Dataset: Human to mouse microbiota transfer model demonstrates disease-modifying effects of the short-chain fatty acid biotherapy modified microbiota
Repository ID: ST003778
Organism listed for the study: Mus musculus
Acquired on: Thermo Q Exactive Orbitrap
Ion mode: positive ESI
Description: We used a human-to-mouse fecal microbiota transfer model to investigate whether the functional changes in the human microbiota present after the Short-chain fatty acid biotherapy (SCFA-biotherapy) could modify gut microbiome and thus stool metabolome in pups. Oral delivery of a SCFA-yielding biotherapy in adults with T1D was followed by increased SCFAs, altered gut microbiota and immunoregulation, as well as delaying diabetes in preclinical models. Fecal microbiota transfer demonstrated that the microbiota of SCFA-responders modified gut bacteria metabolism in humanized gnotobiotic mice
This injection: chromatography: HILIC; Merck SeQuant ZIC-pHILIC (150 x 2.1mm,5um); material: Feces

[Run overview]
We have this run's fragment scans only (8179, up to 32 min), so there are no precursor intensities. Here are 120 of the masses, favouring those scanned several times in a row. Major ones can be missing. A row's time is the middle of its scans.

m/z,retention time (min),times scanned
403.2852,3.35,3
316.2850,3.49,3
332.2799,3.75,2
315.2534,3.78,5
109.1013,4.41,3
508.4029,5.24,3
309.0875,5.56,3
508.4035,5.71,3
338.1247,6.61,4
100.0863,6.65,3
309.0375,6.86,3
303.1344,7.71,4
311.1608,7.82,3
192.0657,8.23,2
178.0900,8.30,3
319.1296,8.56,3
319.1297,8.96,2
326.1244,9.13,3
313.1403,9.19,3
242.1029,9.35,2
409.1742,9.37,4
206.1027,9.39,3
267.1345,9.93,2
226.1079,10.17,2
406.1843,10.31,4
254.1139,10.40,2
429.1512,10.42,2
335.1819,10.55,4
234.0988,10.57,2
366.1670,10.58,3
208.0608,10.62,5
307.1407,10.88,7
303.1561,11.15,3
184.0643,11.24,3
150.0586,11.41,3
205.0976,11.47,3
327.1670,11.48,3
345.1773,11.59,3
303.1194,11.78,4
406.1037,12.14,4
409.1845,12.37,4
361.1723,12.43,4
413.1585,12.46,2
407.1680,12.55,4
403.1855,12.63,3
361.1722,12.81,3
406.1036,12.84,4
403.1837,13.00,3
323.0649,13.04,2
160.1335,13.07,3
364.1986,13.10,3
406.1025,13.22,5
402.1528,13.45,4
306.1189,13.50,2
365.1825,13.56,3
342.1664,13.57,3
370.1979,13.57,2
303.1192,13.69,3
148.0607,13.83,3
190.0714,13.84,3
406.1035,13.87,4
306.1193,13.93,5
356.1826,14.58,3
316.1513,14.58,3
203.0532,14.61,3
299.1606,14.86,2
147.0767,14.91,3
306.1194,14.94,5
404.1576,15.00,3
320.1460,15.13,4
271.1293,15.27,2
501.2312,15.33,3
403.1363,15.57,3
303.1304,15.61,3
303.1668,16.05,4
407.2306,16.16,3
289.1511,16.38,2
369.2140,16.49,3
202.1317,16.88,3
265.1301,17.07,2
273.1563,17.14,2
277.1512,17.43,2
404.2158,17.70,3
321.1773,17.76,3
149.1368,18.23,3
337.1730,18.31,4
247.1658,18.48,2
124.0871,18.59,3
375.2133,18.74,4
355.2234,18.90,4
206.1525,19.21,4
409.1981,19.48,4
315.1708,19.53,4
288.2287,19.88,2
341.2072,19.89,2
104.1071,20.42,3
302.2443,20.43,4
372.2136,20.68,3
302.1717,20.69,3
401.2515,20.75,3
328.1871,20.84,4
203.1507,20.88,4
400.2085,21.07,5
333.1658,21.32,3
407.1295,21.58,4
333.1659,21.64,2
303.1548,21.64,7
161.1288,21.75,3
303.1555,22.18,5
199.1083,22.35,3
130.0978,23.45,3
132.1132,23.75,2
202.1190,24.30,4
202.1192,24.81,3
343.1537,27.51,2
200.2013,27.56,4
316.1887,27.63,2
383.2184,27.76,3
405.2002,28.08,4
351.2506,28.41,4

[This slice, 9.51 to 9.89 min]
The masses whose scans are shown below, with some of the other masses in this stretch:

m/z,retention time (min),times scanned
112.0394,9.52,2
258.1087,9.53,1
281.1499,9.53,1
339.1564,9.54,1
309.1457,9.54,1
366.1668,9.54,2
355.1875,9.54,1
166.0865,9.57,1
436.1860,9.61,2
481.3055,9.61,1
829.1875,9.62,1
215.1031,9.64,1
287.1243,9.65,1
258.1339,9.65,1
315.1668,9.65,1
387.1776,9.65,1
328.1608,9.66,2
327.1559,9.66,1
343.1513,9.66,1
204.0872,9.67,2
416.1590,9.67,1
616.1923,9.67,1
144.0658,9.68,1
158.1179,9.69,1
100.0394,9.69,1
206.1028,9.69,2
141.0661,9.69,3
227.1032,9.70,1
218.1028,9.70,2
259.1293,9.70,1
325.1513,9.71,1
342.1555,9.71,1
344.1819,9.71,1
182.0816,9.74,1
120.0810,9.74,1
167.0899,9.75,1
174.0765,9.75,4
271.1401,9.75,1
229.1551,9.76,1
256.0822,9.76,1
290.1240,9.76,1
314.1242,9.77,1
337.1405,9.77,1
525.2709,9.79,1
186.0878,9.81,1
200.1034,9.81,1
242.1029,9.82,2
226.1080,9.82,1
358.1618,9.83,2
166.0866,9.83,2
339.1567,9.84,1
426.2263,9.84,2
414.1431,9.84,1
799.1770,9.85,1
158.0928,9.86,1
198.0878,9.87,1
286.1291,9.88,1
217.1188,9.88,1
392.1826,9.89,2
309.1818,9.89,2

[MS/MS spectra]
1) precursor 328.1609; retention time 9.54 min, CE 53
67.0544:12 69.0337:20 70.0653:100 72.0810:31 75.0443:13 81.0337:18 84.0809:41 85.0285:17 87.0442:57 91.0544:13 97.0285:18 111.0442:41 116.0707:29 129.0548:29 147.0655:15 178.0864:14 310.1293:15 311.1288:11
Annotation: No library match. Tentative formulas, best first: C12H26NO9+ 0.82. If C12H26NO9+: peaks explained: 178.0864 C10H12NO2+, 147.0655 C6H11O4+, 129.0548 C6H9O3+, 111.0442 C6H7O2+, 97.0285 C5H5O2+, 91.0544 C7H7+, 87.0442 C4H7O2+, 85.0285 C4H5O2+, 81.0337 C5H5O+, 75.0443 C3H7O2+, 69.0337 C4H5O+, 67.0544 C5H7+. The spectrum may be mixed.

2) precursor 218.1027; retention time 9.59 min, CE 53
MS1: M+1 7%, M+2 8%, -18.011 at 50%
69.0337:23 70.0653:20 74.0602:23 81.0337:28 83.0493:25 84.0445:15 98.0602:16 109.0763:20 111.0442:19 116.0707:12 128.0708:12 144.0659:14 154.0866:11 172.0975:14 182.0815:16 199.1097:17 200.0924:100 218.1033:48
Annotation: C9H16NO5+; most likely C9H15NO5 as [M+H]+. No structure assigned. Estimated probability 0.71.
Annotated peaks: 218.1033 = C9H16NO5+ (precursor); 200.0924 = C9H14NO4+ (H2O lost); 182.0815 = C9H12NO3+ (2 H2O lost); 172.0975 = C8H14NO3+ (CH2O2 lost); 154.0866 = C8H12NO2+ (CH2O2 + H2O lost); 144.0659 = C6H10NO3+ (C3H6O2 lost); 128.0708 = C6H10NO2+ (C3H6O3 lost); 116.0707 = C5H10NO2+; 111.0442 = C6H7O2+; 98.0602 = C5H8NO+; 84.0445 = C4H6NO+; 83.0493 = C5H7O+; 81.0337 = C5H5O+; 74.0602 = C3H8NO+; 70.0653 = C4H8N+; 69.0337 = C4H5O+

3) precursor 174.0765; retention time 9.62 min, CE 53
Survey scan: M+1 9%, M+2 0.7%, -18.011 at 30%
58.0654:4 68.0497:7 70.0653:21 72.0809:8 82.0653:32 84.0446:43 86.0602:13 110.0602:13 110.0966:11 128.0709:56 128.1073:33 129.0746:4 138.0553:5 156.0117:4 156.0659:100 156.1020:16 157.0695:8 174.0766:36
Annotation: C7H12NO4+; most likely C7H11NO4 as [M+H]+. No structure assigned. Estimated probability 0.88.
Annotated peaks: 174.0766 = C7H12NO4+ (precursor); 156.0659 = C7H10NO3+ (H2O lost); 138.0553 = C7H8NO2+ (2 H2O lost); 128.0709 = C6H10NO2+ (CH2O2 lost); 110.0602 = C6H8NO+ (CH2O2 + H2O lost); 86.0602 = C4H8NO+ (C3H4O3 lost); 84.0446 = C4H6NO+ (C3H6O3 lost); 82.0653 = C5H8N+ (C2H4O4 lost); 72.0809 = C4H10N+; 70.0653 = C4H8N+; 68.0497 = C4H6N+

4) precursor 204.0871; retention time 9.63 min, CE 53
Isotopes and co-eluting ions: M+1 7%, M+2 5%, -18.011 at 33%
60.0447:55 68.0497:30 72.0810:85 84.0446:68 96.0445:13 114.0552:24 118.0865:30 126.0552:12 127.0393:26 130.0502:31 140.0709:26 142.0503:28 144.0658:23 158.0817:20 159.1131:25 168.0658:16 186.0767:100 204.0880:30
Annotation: Ion formula C8H14NO5+; adduct and structure open. Estimated probability 1.00.
Annotated peaks: 204.0880 = C8H14NO5+ (precursor); 186.0767 = C8H12NO4+ (H2O lost); 168.0658 = C8H10NO3+ (2 H2O lost); 158.0817 = C7H12NO3+ (CH2O2 lost); 144.0658 = C6H10NO3+ (C2H4O2 lost); 142.0503 = C6H8NO3+ (C2H6O2 lost); 140.0709 = C7H10NO2+ (CH2O2 + H2O lost); 130.0502 = C5H8NO3+ (C3H6O2 lost); 127.0393 = C6H7O3+ (C2H7NO2 lost); 126.0552 = C6H8NO2+ (C2H6O3 lost); 118.0865 = C5H12NO2+ (C3H2O3 lost); 114.0552 = C5H8NO2+ (C3H6O3 lost); 96.0445 = C5H6NO+; 84.0446 = C4H6NO+; 72.0810 = C4H10N+; 68.0497 = C4H6N+; 60.0447 = C2H6NO+

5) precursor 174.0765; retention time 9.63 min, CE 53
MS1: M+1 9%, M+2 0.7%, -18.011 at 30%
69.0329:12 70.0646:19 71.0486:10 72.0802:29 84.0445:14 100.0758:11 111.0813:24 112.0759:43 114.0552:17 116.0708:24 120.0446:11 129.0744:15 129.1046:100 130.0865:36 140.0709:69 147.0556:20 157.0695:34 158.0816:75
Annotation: Ion formula C7H12NO4+; adduct and structure open. A better scan would help confirm this.

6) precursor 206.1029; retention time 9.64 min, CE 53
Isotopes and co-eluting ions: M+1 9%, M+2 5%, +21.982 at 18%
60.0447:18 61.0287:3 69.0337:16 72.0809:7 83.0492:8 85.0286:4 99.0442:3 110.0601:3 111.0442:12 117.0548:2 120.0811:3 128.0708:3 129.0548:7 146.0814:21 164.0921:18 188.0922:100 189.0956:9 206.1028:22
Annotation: Ion formula C8H16NO5+; adduct and structure open. Estimated probability 0.99.
Possible structures for C8H15NO5 [M+H]+ (probability): CC(=O)NCC1OC(CO)C(O)C1O, p=0.11; 1-Deoxy-N-acetylglucosamine, CC(=O)NC1COC(CO)C(O)C1O, p=0.10; CC(=O)NC1C(O)COC(CO)C1O, p=0.03; none of these, p=0.76
Annotated peaks: 206.1028 = C8H16NO5+ (precursor); 188.0922 = C8H14NO4+ (H2O lost); 164.0921 = C6H14NO4+ (C2H2O lost); 146.0814 = C6H12NO3+ (C2H4O2 lost); 129.0548 = C6H9O3+ (C2H7NO2 lost); 111.0442 = C6H7O2+; 83.0492 = C5H7O+; 72.0809 = C4H10N+; 69.0337 = C4H5O+; 60.0447 = C2H6NO+

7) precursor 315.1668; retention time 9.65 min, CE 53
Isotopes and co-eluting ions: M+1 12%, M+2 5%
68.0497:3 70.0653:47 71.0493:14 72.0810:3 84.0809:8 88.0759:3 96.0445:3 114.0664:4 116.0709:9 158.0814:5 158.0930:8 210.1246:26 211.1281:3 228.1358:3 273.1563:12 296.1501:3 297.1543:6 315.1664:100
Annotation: Ion formula C13H23N4O5+; adduct and structure open. Estimated probability 0.93.
Annotated peaks: 315.1664 = C13H23N4O5+ (precursor); 273.1563 = C11H21N4O4+ (C2H2O lost); 210.1246 = C10H16N3O2+; 158.0930 = C6H12N3O2+; 158.0814 = C7H12NO3+; 116.0709 = C5H10NO2+; 114.0664 = C4H8N3O+; 96.0445 = C5H6NO+; 88.0759 = C4H10NO+; 84.0809 = C5H10N+; 72.0810 = C4H10N+; 71.0493 = C4H7O+; 70.0653 = C4H8N+; 68.0497 = C4H6N+

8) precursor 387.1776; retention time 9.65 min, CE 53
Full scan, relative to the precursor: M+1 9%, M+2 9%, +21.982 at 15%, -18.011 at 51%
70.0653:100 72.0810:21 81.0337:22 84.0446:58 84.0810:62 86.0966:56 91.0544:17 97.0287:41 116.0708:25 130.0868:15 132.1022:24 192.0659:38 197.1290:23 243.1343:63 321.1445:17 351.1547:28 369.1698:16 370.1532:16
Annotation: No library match. Tentative formulas, best first: C17H27N2O8+ 0.73. Top candidate: [M+H]+ of C17H26N2O8. If C17H27N2O8+: assigned ions: 351.1547 C17H23N2O6+, 321.1445 C16H21N2O5+, 243.1343 C11H19N2O4+, 197.1290 C10H17N2O2+, 192.0659 C10H10NO3+, 132.1022 C6H14NO2+, 130.0868 C6H12NO2+, 116.0708 C5H10NO2+, 97.0287 C5H5O2+, 91.0544 C7H7+, 86.0966 C5H12N+, 84.0810 C5H10N+, 84.0446 C4H6NO+, 81.0337 C5H5O+, 72.0810 C4H10N+, 70.0653 C4H8N+.

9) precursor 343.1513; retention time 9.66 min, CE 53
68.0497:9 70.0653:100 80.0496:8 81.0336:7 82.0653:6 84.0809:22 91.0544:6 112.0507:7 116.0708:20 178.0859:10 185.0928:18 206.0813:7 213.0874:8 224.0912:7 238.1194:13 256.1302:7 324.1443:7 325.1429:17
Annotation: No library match. Tentative formulas, best first: C15H23N2O7+ 0.65. Top candidate: [M+H]+ of C15H22N2O7. If C15H23N2O7+: assigned product ions: 224.0912 C11H14NO4+, 213.0874 C9H13N2O4+, 206.0813 C11H12NO3+, 185.0928 C8H13N2O3+, 178.0859 C10H12NO2+, 116.0708 C5H10NO2+, 91.0544 C7H7+, 84.0809 C5H10N+, 82.0653 C5H8N+, 81.0336 C5H5O+, 80.0496 C5H6N+, 70.0653 C4H8N+, 68.0497 C4H6N+. The spectrum may be mixed.

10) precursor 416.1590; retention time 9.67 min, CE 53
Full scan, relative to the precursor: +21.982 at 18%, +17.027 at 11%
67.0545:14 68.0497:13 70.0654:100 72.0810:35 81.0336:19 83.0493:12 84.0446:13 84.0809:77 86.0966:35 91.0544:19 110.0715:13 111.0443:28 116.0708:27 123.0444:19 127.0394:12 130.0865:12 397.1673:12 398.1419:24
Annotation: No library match. Tentative formulas, best first: C15H30NO10S+ 0.18. By mass alone: 130.0865 C6H12NO2+, 127.0394 C6H7O3+, 123.0444 C7H7O2+, 116.0708 C5H10NO2+, 111.0443 C6H7O2+, 110.0715 C5H8N3+, 91.0544 C7H7+, 86.0966 C5H12N+, 84.0809 C5H10N+, 84.0446 C4H6NO+, 83.0493 C5H7O+, 81.0336 C5H5O+, 72.0810 C4H10N+, 70.0654 C4H8N+, 68.0497 C4H6N+, 67.0545 C5H7+.

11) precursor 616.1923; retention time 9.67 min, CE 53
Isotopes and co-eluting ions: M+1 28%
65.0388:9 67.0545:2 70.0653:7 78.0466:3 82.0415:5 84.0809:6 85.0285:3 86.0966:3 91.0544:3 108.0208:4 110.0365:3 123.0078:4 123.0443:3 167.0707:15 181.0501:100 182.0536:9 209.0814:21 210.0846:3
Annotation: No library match. Formula: undetermined. By mass alone: 167.0707 C9H11O3+, 84.0809 C5H10N+, 70.0653 C4H8N+, 65.0388 C5H5+.

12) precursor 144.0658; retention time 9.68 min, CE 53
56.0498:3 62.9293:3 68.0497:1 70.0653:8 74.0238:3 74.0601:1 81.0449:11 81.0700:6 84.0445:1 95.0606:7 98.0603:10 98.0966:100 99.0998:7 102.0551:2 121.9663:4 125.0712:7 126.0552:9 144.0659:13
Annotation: C6H10NO3+; most likely C6H9NO3 as [M+H]+. No structure assigned. Some main peaks are unassigned, so the spectrum may be mixed. The spectrum may be mixed.

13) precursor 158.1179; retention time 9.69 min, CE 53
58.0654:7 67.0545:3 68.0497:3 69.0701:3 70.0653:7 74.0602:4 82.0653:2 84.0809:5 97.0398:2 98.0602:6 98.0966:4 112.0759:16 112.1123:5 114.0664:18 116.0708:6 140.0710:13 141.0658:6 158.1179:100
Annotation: Tentative composition C8H16NO2+. Estimated probability 0.83. The spectrum may be mixed.
Annotated peaks: 158.1179 = C8H16NO2+ (precursor); 112.1123 = C7H14N+ (CH2O2 lost); 112.0759 = C6H10NO+ (C2H6O lost); 98.0966 = C6H12N+ (C2H4O2 lost); 98.0602 = C5H8NO+ (C3H8O lost); 84.0809 = C5H10N+ (C3H6O2 lost); 82.0653 = C5H8N+ (C3H8O2 lost); 74.0602 = C3H8NO+ (C5H8O lost); 70.0653 = C4H8N+ (C4H8O2 lost); 69.0701 = C5H9+ (C3H7NO2 lost); 68.0497 = C4H6N+ (C4H10O2 lost); 67.0545 = C5H7+ (C3H9NO2 lost); 58.0654 = C3H8N+

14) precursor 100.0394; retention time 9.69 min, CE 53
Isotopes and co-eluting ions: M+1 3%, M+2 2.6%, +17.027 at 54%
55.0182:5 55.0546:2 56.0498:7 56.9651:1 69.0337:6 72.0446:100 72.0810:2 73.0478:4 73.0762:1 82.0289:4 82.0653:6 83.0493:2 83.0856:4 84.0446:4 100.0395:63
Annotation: Ion formula C4H6NO2+; adduct and structure open. Estimated probability 1.00.
Annotated peaks: 100.0395 = C4H6NO2+ (precursor); 82.0289 = C4H4NO+ (H2O lost); 72.0446 = C3H6NO+ (CO lost); 56.0498 = C3H6N+ (CO2 lost); 55.0182 = C3H3O+ (CH3NO lost)

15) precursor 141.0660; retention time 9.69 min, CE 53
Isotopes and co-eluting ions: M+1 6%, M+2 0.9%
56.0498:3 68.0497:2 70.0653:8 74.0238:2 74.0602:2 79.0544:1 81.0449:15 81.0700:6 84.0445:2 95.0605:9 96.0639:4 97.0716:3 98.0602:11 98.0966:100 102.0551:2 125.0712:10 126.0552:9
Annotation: C6H9N2O2+; most likely C6H8N2O2 as [M+H]+. No structure assigned. Some main peaks are unassigned, so the spectrum may be mixed.

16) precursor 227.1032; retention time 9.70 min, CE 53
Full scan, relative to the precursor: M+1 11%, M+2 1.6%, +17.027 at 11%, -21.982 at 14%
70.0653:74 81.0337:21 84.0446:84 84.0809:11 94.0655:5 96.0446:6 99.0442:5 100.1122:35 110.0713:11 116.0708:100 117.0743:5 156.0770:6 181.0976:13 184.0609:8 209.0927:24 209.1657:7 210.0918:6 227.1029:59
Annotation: Formula C10H14N2O4, ion [M+H]+. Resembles PyroGlu-Pro (O=C1CCC(C(=O)N2CCCC2C(=O)O)N1) but not peak for peak; possibly an isomer.
Annotated peaks: 227.1029 = C10H15N2O4+ (precursor); 209.0927 = C10H13N2O3+ (H2O lost); 181.0976 = C9H13N2O2+ (CH2O2 lost); 116.0708 = C5H10NO2+; 84.0809 = C5H10N+; 84.0446 = C4H6NO+; 70.0653 = C4H8N+

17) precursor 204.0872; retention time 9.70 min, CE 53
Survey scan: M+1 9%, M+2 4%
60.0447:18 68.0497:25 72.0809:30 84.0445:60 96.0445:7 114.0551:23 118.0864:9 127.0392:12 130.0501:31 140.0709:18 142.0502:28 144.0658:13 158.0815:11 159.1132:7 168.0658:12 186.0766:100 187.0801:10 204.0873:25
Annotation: C8H14NO5+; most likely C8H13NO5 as [M+H]+. No structure assigned. Estimated probability 0.83.
Annotated peaks: 204.0873 = C8H14NO5+ (precursor); 186.0766 = C8H12NO4+ (H2O lost); 168.0658 = C8H10NO3+ (2 H2O lost); 158.0815 = C7H12NO3+ (CH2O2 lost); 144.0658 = C6H10NO3+ (C2H4O2 lost); 142.0502 = C6H8NO3+ (C2H6O2 lost); 140.0709 = C7H10NO2+ (CH2O2 + H2O lost); 130.0501 = C5H8NO3+ (C3H6O2 lost); 127.0392 = C6H7O3+ (C2H7NO2 lost); 118.0864 = C5H12NO2+ (C3H2O3 lost); 114.0551 = C5H8NO2+ (C3H6O3 lost); 96.0445 = C5H6NO+; 84.0445 = C4H6NO+; 72.0809 = C4H10N+; 68.0497 = C4H6N+; 60.0447 = C2H6NO+

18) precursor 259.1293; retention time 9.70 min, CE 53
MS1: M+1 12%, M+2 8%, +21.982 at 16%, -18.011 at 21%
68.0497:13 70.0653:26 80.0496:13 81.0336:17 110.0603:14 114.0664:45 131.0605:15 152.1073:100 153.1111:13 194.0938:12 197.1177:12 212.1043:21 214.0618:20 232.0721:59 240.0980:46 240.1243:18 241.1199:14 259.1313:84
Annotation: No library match. Formula: undetermined. Losses from the precursor: H2O to 241.1199. By mass alone: 152.1073 C9H14NO+, 114.0664 C4H8N3O+, 110.0603 C6H8NO+, 81.0336 C5H5O+, 80.0496 C5H6N+, 70.0653 C4H8N+, 68.0497 C4H6N+.

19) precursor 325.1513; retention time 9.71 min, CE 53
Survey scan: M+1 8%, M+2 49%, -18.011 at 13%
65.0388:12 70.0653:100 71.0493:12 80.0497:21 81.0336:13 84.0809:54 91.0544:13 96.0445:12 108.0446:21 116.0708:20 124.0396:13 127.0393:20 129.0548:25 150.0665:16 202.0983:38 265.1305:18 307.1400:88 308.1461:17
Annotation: Tentative composition C14H21N4O5+. Estimated probability 0.78.
Annotated peaks: 307.1400 = C14H19N4O4+ (H2O lost); 265.1305 = C12H17N4O3+ (C2H4O2 lost); 202.0983 = C11H12N3O+; 150.0665 = C7H8N3O+; 129.0548 = C6H9O3+; 127.0393 = C6H7O3+; 124.0396 = C6H6NO2+; 116.0708 = C5H10NO2+; 108.0446 = C6H6NO+; 96.0445 = C5H6NO+; 91.0544 = C7H7+; 84.0809 = C5H10N+; 81.0336 = C5H5O+; 80.0497 = C5H6N+; 71.0493 = C4H7O+; 70.0653 = C4H8N+; 65.0388 = C5H5+

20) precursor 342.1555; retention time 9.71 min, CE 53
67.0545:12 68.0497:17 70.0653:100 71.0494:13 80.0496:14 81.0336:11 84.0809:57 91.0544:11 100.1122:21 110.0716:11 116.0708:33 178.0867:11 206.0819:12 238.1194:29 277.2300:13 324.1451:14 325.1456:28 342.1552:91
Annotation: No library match. Formula: undetermined. By mass alone: 116.0708 C5H10NO2+, 110.0716 C5H8N3+, 100.1122 C6H14N+, 91.0544 C7H7+, 84.0809 C5H10N+, 81.0336 C5H5O+, 80.0496 C5H6N+, 71.0494 C4H7O+, 70.0653 C4H8N+, 68.0497 C4H6N+, 67.0545 C5H7+. The spectrum may be mixed.

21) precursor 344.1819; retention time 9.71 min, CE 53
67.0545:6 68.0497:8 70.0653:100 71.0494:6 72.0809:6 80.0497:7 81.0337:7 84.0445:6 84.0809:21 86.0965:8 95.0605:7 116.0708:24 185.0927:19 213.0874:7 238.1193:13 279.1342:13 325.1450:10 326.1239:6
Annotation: Tentative composition C15H26N3O6+. Estimated probability 0.59. The spectrum may be mixed.
Annotated peaks: 279.1342 = C14H19N2O4+; 238.1193 = C11H16N3O3+; 213.0874 = C9H13N2O4+; 185.0927 = C8H13N2O3+; 116.0708 = C5H10NO2+; 95.0605 = C5H7N2+; 86.0965 = C5H12N+; 84.0809 = C5H10N+; 84.0445 = C4H6NO+; 81.0337 = C5H5O+; 80.0497 = C5H6N+; 72.0809 = C4H10N+; 71.0494 = C4H7O+; 70.0653 = C4H8N+; 68.0497 = C4H6N+; 67.0545 = C5H7+

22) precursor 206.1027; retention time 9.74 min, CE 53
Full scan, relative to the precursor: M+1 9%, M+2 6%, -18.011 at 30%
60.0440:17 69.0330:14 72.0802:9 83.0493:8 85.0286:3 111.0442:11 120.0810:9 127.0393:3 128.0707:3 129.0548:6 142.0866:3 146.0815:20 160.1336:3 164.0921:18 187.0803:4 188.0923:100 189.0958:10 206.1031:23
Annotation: C8H16NO5+; most likely C8H15NO5 as [M+H]+. No structure assigned. Estimated probability 0.84. Likely class: Organooxygen compounds.
Possible structures (probability): 1-Deoxy-N-acetylglucosamine, CC(=O)NC1COC(CO)C(O)C1O as [M+H]+, p=0.24; N-(1,3,4,5,6-pentahydroxyhexan-2-yl)acetamide, CC(=O)NC(CO)C(O)C(O)C(O)CO as [M+H-H2O]+, p=0.08; CC(=O)NC1C(O)COC(CO)C1O as [M+H]+, p=0.07; CC(=O)NCC1OC(CO)C(O)C1O as [M+H]+, p=0.06; CC(=O)NC1COC(C(O)CO)C1O as [M+H]+, p=0.05; none of these, p=0.50
Annotated peaks: 206.1031 = C8H16NO5+ (precursor); 188.0923 = C8H14NO4+ (H2O lost); 164.0921 = C6H14NO4+ (C2H2O lost); 146.0815 = C6H12NO3+ (C2H4O2 lost); 129.0548 = C6H9O3+ (C2H7NO2 lost); 111.0442 = C6H7O2+; 83.0493 = C5H7O+; 72.0802 = C4H10N+; 69.0330 = C4H5O+; 60.0440 = C2H6NO+

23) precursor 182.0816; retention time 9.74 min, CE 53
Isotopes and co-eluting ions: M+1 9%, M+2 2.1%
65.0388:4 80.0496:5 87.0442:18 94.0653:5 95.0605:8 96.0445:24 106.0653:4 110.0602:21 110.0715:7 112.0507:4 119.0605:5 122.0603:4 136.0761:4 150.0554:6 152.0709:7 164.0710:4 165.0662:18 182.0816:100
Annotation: Ion formula C9H12NO3+; adduct and structure open. Estimated probability 0.92.
Annotated peaks: 182.0816 = C9H12NO3+ (precursor); 164.0710 = C9H10NO2+ (H2O lost); 152.0709 = C8H10NO2+ (CH2O lost); 150.0554 = C8H8NO2+ (CH4O lost); 136.0761 = C8H10NO+ (CH2O2 lost); 122.0603 = C7H8NO+ (C2H4O2 lost); 110.0602 = C6H8NO+ (C3H4O2 lost); 106.0653 = C7H8N+ (C2H4O3 lost); 96.0445 = C5H6NO+ (C4H6O2 lost); 94.0653 = C6H8N+ (C3H4O3 lost); 87.0442 = C4H7O2+ (C5H5NO lost); 80.0496 = C5H6N+; 65.0388 = C5H5+

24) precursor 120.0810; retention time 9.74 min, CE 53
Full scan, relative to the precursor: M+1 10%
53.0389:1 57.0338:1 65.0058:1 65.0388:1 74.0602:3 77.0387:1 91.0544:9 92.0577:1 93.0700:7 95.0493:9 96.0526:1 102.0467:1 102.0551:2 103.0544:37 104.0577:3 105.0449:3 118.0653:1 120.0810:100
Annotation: Ion formula C8H10N+; adduct and structure open. Possibly formed in the source. Estimated probability 1.00.
Annotated peaks: 120.0810 = C8H10N+ (precursor); 103.0544 = C8H7+ (NH3 lost); 93.0700 = C7H9+ (HCN lost); 91.0544 = C7H7+ (CH3N lost)

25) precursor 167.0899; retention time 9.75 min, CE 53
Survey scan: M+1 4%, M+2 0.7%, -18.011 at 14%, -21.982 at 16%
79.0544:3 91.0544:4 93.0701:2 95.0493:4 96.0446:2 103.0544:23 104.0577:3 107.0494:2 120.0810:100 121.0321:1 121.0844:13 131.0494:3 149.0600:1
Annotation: [M+H]+ of C9H11NO2, probably Phenylalanine, NC(Cc1ccccc1)C(=O)O. What was isolated is the M+1 isotope of that ion. Estimated probability 0.86.

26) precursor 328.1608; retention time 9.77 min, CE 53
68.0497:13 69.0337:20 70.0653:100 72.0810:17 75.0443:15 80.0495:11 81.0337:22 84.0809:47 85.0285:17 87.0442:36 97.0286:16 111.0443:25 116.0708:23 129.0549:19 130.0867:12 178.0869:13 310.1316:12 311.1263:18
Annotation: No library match. Tentative formulas, best first: C12H26NO9+ 0.73. If C12H26NO9+: peaks explained: 178.0869 C10H12NO2+, 129.0549 C6H9O3+, 111.0443 C6H7O2+, 97.0286 C5H5O2+, 87.0442 C4H7O2+, 85.0285 C4H5O2+, 81.0337 C5H5O+, 75.0443 C3H7O2+, 69.0337 C4H5O+. The spectrum may be mixed.

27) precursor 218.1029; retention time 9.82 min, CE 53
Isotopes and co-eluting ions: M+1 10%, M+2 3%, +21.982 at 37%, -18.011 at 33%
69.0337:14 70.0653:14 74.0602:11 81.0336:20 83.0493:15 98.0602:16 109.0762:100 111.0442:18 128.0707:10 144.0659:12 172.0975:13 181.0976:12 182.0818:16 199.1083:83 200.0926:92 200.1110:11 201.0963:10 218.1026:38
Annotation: C9H16NO5+; most likely C9H15NO5 as [M+H]+. No structure assigned. Estimated probability 0.70.
Annotated peaks: 218.1026 = C9H16NO5+ (precursor); 200.0926 = C9H14NO4+ (H2O lost); 182.0818 = C9H12NO3+ (2 H2O lost); 172.0975 = C8H14NO3+ (CH2O2 lost); 144.0659 = C6H10NO3+ (C3H6O2 lost); 128.0707 = C6H10NO2+ (C3H6O3 lost); 111.0442 = C6H7O2+; 98.0602 = C5H8NO+; 83.0493 = C5H7O+; 81.0336 = C5H5O+; 74.0602 = C3H8NO+; 70.0653 = C4H8N+; 69.0337 = C4H5O+

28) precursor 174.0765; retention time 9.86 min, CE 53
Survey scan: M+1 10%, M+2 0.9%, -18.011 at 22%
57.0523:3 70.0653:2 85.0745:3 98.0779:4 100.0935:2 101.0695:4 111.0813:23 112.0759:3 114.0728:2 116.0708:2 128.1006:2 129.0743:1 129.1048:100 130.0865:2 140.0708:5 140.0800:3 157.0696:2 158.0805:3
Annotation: Ion formula C7H12NO4+; adduct and structure open. A better scan would help confirm this. Some main peaks are unassigned, so the spectrum may be mixed.

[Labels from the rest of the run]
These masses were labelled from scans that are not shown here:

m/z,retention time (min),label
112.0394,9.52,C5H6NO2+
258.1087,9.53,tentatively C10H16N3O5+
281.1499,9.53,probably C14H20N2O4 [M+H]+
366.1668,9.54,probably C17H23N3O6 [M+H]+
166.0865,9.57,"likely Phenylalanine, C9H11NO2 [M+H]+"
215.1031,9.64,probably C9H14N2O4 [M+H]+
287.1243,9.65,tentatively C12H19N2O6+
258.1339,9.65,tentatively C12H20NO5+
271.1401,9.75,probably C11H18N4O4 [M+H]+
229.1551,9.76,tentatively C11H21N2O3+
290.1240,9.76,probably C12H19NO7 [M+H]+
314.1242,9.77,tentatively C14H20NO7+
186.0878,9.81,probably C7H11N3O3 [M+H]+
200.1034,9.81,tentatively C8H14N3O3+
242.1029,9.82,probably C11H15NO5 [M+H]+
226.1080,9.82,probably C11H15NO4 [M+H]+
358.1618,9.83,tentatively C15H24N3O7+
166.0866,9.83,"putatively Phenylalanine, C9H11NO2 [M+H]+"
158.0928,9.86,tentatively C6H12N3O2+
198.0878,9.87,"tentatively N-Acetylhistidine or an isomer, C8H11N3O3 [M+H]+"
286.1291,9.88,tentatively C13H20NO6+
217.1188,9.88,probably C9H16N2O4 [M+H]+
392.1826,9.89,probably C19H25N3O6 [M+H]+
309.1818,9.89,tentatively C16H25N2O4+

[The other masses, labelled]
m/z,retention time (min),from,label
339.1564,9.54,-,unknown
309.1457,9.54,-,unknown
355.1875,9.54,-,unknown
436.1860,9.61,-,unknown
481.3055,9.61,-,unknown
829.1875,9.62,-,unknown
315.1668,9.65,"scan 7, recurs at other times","C13H23N4O5+ (perhaps background, or a peak's tail)"
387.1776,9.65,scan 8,unknown
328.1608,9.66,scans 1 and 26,unknown
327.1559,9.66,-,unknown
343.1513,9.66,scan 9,unknown
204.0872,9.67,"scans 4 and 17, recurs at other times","probably C8H13NO5 [M+H]+ (perhaps background, or a peak's tail)"
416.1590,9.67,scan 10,unknown
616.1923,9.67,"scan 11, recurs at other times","unknown (perhaps background, or a peak's tail)"
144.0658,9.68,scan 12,probably C6H9NO3 [M+H]+ (the spectrum may be mixed)
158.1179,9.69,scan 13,tentatively C8H16NO2+ (the spectrum may be mixed)
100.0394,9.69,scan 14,C4H6NO2+
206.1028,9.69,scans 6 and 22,probably C8H15NO5 [M+H]+
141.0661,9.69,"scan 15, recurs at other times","probably C6H8N2O2 [M+H]+ (the spectrum may be mixed) (perhaps background, or a peak's tail)"
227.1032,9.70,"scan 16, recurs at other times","tentatively PyroGlu-Pro or an isomer, C10H14N2O4 [M+H]+ (perhaps background, or a peak's tail)"
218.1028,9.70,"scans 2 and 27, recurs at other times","probably C9H15NO5 [M+H]+ (perhaps background, or a peak's tail)"
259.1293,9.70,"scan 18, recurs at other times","unknown (perhaps background, or a peak's tail)"
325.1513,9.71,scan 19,tentatively C14H21N4O5+
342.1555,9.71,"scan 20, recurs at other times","unknown (perhaps background, or a peak's tail)"
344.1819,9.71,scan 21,tentatively C15H26N3O6+ (the spectrum may be mixed)
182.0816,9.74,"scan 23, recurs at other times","C9H12NO3+ (perhaps background, or a peak's tail)"
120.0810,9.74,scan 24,C8H10N+
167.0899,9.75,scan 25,perhaps an isotope peak of C9H12NO2+
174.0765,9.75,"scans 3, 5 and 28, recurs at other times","probably C7H11NO4 [M+H]+ (perhaps background, or a peak's tail)"
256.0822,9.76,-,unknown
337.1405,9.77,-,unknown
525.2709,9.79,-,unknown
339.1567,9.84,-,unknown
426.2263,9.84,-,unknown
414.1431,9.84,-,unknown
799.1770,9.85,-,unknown